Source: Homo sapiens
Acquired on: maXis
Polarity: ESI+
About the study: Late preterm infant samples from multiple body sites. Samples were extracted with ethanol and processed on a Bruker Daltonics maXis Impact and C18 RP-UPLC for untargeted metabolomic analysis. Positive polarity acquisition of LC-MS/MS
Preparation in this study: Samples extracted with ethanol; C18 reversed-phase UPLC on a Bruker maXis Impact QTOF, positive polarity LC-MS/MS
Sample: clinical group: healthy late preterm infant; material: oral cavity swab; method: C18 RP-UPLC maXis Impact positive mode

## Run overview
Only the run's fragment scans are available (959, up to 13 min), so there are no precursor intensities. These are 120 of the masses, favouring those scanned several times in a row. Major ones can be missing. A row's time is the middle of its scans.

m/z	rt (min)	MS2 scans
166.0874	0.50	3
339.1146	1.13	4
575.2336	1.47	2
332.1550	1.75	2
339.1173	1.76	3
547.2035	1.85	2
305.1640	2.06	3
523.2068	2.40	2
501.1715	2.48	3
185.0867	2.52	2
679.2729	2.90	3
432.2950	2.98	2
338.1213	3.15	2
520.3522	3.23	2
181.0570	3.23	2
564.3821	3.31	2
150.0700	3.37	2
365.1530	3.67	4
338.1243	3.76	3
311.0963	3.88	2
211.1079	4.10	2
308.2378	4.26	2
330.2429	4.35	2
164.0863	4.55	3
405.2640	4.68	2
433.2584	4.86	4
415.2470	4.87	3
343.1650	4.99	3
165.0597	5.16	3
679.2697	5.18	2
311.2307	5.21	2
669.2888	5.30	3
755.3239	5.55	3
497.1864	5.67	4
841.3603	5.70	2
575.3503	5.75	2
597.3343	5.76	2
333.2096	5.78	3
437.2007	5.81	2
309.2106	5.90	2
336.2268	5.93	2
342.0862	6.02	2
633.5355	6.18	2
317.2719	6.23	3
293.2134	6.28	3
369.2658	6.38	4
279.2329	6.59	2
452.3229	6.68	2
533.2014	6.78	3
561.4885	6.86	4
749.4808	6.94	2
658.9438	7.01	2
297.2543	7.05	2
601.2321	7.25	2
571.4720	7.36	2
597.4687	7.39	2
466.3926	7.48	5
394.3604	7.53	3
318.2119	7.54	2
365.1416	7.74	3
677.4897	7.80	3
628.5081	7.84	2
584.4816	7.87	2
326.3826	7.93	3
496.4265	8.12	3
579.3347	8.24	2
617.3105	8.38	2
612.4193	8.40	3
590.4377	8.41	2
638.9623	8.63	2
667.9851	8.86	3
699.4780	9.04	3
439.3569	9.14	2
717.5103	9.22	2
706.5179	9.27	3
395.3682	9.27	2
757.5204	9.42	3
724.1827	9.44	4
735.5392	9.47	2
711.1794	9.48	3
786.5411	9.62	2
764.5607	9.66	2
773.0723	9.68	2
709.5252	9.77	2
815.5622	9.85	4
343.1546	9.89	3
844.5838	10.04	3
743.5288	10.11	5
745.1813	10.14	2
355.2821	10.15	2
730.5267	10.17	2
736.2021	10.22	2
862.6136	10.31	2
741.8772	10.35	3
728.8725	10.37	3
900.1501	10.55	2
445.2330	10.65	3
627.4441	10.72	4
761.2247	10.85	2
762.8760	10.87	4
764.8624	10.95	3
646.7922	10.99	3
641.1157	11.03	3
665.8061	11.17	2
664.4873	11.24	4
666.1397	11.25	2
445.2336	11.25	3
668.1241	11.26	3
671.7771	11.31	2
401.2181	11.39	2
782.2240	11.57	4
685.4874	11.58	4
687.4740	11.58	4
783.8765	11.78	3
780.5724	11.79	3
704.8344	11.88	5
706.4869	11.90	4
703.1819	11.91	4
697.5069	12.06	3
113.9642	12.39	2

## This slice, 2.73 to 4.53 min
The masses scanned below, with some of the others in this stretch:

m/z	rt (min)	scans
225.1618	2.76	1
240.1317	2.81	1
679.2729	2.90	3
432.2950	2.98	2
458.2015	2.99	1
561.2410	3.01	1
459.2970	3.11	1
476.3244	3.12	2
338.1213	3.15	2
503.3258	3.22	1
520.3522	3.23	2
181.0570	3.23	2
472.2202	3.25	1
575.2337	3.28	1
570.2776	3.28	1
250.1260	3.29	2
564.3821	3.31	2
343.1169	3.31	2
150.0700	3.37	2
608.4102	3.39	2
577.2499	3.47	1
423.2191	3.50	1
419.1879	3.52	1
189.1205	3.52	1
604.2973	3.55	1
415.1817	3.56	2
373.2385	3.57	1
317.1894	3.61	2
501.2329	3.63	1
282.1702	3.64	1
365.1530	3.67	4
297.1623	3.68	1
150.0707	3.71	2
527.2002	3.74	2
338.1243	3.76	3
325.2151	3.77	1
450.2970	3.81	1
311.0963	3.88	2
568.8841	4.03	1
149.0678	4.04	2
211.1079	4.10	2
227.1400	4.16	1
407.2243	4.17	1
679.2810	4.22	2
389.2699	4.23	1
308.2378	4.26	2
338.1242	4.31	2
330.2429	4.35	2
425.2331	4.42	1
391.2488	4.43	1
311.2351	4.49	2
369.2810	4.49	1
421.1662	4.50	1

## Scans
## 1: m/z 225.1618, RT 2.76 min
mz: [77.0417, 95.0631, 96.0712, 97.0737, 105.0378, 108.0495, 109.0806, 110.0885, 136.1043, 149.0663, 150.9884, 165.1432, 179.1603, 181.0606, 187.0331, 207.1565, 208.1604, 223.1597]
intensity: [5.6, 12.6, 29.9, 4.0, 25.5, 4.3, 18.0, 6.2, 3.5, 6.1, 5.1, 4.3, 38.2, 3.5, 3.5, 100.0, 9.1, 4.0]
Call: Tentative composition C12H21N2O2+. A better scan would help confirm this. Some main peaks are unassigned, so the spectrum may be mixed.

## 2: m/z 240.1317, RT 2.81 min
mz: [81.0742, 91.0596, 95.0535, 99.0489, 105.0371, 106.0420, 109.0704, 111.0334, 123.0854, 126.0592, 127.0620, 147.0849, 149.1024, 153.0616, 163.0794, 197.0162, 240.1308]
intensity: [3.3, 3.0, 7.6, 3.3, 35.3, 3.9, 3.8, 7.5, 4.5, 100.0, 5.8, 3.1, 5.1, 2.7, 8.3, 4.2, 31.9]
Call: Tentative composition C13H19O4+. What was isolated is the M+1 isotope of that ion.

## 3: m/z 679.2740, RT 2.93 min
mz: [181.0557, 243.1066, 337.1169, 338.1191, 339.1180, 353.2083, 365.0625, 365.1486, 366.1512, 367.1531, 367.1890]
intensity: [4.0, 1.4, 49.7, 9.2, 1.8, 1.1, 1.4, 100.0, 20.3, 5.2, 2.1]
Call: Formula candidates: C37H43O12+ 0.29. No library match.

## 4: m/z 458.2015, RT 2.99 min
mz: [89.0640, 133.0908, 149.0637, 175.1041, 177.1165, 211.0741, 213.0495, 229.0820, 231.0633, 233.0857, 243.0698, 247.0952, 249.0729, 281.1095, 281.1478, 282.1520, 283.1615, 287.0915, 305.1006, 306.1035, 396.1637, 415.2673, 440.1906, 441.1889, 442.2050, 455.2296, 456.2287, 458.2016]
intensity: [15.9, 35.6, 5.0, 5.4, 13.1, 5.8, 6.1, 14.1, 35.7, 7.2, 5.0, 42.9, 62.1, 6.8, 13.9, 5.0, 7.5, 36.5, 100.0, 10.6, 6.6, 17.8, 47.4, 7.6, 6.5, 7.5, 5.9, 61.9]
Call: Neutral losses: H2O to 440.1906. Formula candidates: C20H32N3O7S+ 0.08. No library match.

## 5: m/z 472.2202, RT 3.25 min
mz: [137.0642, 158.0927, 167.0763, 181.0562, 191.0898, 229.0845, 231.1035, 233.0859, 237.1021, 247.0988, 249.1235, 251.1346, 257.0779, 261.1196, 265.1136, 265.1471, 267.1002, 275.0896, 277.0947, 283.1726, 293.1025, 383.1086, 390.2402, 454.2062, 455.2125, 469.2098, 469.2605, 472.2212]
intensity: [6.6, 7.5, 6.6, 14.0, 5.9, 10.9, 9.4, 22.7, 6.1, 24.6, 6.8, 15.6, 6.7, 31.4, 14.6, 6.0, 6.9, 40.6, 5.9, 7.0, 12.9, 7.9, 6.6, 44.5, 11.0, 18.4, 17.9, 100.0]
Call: Neutral losses: H2O to 454.2062. No formula scored well. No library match.

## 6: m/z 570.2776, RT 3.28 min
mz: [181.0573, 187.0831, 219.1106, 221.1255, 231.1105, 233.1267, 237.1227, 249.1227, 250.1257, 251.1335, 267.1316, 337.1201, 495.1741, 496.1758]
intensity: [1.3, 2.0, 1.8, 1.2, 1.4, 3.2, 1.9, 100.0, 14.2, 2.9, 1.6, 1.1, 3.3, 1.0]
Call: Tentative composition C31H40NO9+. This ion alone may not settle the call.

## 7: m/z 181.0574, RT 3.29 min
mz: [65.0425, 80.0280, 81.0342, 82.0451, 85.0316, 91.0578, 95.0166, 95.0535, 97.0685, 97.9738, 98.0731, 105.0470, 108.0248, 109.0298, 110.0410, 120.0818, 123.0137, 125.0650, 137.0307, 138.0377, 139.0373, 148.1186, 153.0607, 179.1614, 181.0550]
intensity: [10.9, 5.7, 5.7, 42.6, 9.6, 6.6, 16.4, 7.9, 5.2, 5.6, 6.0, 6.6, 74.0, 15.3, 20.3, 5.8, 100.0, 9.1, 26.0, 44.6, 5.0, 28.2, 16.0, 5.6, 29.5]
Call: Probably not a sample metabolite as such: calcium adduct ion, CaC8H13O2+.

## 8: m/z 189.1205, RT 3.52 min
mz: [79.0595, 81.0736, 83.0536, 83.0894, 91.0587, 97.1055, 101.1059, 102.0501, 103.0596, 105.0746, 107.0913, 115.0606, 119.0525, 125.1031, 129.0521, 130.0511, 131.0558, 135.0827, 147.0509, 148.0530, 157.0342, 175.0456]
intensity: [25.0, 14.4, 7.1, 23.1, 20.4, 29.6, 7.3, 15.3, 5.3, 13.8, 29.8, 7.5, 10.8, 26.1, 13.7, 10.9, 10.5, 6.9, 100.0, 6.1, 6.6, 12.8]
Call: Neutral losses: CH2O2 + H2O to 125.1031. Small ions: 101.1059 C5H13N2+. No formula scored well. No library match.

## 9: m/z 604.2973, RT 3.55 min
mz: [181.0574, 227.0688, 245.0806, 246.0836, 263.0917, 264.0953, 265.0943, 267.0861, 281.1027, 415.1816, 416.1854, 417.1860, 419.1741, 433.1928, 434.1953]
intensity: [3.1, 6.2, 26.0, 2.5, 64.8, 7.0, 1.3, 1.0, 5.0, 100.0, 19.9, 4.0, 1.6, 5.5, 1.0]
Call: Formula candidates: C28H46NO13+ 0.21. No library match.

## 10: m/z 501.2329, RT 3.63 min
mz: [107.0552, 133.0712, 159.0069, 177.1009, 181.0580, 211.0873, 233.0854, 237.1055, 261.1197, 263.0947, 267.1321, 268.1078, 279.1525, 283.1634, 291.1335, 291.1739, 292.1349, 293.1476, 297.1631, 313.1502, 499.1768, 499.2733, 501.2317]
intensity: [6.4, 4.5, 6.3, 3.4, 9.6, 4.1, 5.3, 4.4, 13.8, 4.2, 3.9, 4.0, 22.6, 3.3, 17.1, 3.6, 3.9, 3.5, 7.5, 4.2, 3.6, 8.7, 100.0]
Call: Tentative composition C26H38NaO6S+. This ion alone may not settle the call.

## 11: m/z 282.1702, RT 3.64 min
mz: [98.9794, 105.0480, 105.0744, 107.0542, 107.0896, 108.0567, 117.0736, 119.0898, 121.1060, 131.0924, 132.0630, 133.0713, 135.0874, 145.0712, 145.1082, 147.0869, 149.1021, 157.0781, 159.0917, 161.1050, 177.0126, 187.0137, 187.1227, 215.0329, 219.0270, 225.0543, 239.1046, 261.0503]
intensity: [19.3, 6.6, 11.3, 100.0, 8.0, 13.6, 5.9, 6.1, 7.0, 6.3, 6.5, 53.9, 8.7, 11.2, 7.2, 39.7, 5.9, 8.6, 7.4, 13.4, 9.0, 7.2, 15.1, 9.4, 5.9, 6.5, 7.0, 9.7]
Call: Tentative composition C15H24NO4+. Some main peaks are unassigned, so the spectrum may be mixed.

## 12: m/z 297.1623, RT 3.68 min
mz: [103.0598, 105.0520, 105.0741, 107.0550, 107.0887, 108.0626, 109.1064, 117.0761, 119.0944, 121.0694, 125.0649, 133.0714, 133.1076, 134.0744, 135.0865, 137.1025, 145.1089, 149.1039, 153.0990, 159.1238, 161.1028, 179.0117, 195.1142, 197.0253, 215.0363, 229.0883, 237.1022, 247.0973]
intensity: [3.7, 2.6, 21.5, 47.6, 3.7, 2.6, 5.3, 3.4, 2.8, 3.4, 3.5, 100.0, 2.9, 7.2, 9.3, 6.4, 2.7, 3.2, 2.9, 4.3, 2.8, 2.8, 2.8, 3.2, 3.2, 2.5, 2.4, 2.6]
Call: Tentative composition C18H21N2O2+. A better scan would help confirm this. Some main peaks are unassigned, so the spectrum may be mixed.

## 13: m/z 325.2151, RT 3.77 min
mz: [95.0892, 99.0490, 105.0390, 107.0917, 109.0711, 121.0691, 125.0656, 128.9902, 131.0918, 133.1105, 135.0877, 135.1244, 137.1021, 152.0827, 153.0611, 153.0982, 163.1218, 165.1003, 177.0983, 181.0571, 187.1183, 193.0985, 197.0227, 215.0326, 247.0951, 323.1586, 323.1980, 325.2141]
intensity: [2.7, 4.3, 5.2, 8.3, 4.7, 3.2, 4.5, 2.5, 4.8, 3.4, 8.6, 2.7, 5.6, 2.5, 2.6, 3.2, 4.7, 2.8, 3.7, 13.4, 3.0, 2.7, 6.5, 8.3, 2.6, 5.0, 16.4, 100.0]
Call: Tentative composition C22H29O2+. A better scan would help confirm this.

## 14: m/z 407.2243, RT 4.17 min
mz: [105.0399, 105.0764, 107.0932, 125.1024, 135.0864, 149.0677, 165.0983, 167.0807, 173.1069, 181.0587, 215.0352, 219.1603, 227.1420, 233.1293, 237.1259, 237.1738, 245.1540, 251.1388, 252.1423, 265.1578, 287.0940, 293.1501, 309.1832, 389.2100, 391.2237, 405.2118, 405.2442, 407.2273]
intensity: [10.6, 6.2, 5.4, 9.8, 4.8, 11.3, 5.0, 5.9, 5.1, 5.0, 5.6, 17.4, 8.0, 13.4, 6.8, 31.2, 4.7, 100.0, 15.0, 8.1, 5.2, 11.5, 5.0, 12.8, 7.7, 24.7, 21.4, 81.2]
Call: Tentative composition C18H32N4NaO5+. This ion alone may not settle the call.
Fragment ions: 407.2273: precursor | 309.1832: C16H25N2O4+ (C2H7N2NaO lost) | 237.1738: C12H21N4O+

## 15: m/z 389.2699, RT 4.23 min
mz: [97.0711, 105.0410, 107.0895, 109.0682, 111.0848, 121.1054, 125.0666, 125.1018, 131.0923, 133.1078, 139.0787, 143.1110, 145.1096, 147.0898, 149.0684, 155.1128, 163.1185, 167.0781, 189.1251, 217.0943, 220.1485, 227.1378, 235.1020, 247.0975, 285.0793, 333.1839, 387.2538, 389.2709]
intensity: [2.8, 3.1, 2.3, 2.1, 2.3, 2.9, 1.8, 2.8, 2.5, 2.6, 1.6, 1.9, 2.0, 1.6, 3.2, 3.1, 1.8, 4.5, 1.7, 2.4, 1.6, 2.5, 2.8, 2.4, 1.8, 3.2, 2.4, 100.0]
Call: Composition C24H37O4+; not identified further. A better scan would help confirm this.

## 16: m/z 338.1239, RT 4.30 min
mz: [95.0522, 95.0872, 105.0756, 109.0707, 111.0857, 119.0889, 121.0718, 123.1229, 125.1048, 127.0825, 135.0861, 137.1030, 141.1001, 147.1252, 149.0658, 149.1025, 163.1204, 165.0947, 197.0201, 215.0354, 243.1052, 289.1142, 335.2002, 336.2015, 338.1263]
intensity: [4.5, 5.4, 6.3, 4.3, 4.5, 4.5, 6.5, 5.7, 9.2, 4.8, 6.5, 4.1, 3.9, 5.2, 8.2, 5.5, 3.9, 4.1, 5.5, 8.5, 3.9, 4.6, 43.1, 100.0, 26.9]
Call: Small ions: 147.1252 C5H15N4O+, 95.0872 C7H11+. No formula scored well. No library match.

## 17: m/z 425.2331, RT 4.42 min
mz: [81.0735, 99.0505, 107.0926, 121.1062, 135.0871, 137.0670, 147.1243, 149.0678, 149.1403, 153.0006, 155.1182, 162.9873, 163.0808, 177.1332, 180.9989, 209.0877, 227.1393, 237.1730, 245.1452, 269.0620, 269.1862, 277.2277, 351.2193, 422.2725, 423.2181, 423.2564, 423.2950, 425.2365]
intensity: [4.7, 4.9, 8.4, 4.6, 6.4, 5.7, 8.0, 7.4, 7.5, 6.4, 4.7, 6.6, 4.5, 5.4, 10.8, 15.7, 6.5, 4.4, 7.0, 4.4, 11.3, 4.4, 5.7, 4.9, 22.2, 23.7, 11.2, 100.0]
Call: Small ions: 149.1403 C5H17N4O+, 147.1243 C5H15N4O+. No formula scored well. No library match.

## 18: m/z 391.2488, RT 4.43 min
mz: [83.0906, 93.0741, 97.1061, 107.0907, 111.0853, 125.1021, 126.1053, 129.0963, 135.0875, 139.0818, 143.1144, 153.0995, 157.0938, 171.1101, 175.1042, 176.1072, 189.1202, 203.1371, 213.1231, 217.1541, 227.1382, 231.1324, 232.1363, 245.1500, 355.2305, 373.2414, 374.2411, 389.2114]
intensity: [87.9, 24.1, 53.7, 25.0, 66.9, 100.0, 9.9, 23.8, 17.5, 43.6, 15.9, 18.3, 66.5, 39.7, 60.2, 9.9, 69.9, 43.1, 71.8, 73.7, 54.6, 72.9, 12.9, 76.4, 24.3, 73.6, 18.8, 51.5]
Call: Tentative composition C21H36NaO5+. This ion alone may not settle the call. Some main peaks are unassigned, so the spectrum may be mixed.

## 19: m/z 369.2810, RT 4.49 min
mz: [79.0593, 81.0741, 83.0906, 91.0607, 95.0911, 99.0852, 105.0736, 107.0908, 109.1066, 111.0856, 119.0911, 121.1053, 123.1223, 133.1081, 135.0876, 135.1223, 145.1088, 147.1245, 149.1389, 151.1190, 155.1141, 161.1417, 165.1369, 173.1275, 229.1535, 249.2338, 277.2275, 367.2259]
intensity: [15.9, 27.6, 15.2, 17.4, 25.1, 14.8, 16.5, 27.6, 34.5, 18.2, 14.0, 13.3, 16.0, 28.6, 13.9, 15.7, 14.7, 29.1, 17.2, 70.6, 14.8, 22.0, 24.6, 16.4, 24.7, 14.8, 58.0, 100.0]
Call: Small ions: 161.1417 C6H17N4O+, 149.1389 C5H17N4O+, 147.1245 C5H15N4O+. No formula scored well. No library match.

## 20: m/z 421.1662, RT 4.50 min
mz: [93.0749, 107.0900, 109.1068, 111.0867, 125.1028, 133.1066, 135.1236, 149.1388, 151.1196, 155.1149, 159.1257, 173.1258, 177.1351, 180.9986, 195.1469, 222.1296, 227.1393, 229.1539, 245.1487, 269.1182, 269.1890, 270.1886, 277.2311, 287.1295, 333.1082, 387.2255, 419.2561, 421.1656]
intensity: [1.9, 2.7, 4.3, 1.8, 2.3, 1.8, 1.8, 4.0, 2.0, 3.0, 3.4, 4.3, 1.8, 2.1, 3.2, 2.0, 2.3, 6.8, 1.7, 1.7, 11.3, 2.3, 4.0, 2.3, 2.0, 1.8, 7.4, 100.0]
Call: Tentative composition C23H26NaO6+. This ion alone may not settle the call.

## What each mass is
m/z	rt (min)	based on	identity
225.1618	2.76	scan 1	tentatively C12H21N2O2+ (the spectrum may be mixed)
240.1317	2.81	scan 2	perhaps an isotope peak of C13H19O4+
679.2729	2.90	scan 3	no label
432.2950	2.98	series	probably a PEG-type polymer or detergent, in a series with steps of C2H4O
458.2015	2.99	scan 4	no label
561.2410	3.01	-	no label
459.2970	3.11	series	probably a PEG-type polymer or detergent, in a series with steps of C2H4O
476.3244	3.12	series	probably a PEG-type polymer or detergent, in a series with steps of C2H4O
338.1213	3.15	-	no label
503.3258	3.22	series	probably a PEG-type polymer or detergent, in a series with steps of C2H4O
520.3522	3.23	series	probably a PEG-type polymer or detergent, in a series with steps of C2H4O
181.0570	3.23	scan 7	probably a calcium adduct ion
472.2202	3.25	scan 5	no label
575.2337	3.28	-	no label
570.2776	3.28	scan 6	tentatively C31H40NO9+
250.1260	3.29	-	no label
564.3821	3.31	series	probably a PEG-type polymer or detergent, in a series with steps of C2H4O
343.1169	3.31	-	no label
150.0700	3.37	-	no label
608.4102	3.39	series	probably a PEG-type polymer or detergent, in a series with steps of C2H4O
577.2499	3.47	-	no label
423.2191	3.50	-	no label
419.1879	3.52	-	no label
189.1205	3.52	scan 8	no label
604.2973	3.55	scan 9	no label
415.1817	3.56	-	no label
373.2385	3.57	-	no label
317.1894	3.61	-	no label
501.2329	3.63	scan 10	tentatively C26H38NaO6S+
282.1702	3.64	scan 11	tentatively C15H24NO4+ (the spectrum may be mixed)
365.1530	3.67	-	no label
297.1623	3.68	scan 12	tentatively C18H21N2O2+ (the spectrum may be mixed)
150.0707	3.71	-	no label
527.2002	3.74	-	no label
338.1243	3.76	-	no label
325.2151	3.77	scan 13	tentatively C22H29O2+
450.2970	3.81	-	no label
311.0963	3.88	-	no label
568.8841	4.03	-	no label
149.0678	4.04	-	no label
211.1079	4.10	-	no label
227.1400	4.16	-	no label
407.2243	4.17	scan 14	tentatively C18H32N4NaO5+
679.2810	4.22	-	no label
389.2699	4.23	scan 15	probably C24H37O4+
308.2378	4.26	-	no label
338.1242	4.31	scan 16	no label
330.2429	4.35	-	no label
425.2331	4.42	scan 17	no label
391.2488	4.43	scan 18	tentatively C21H36NaO5+ (the spectrum may be mixed)
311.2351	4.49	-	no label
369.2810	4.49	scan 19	no label
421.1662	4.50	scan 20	tentatively C23H26NaO6+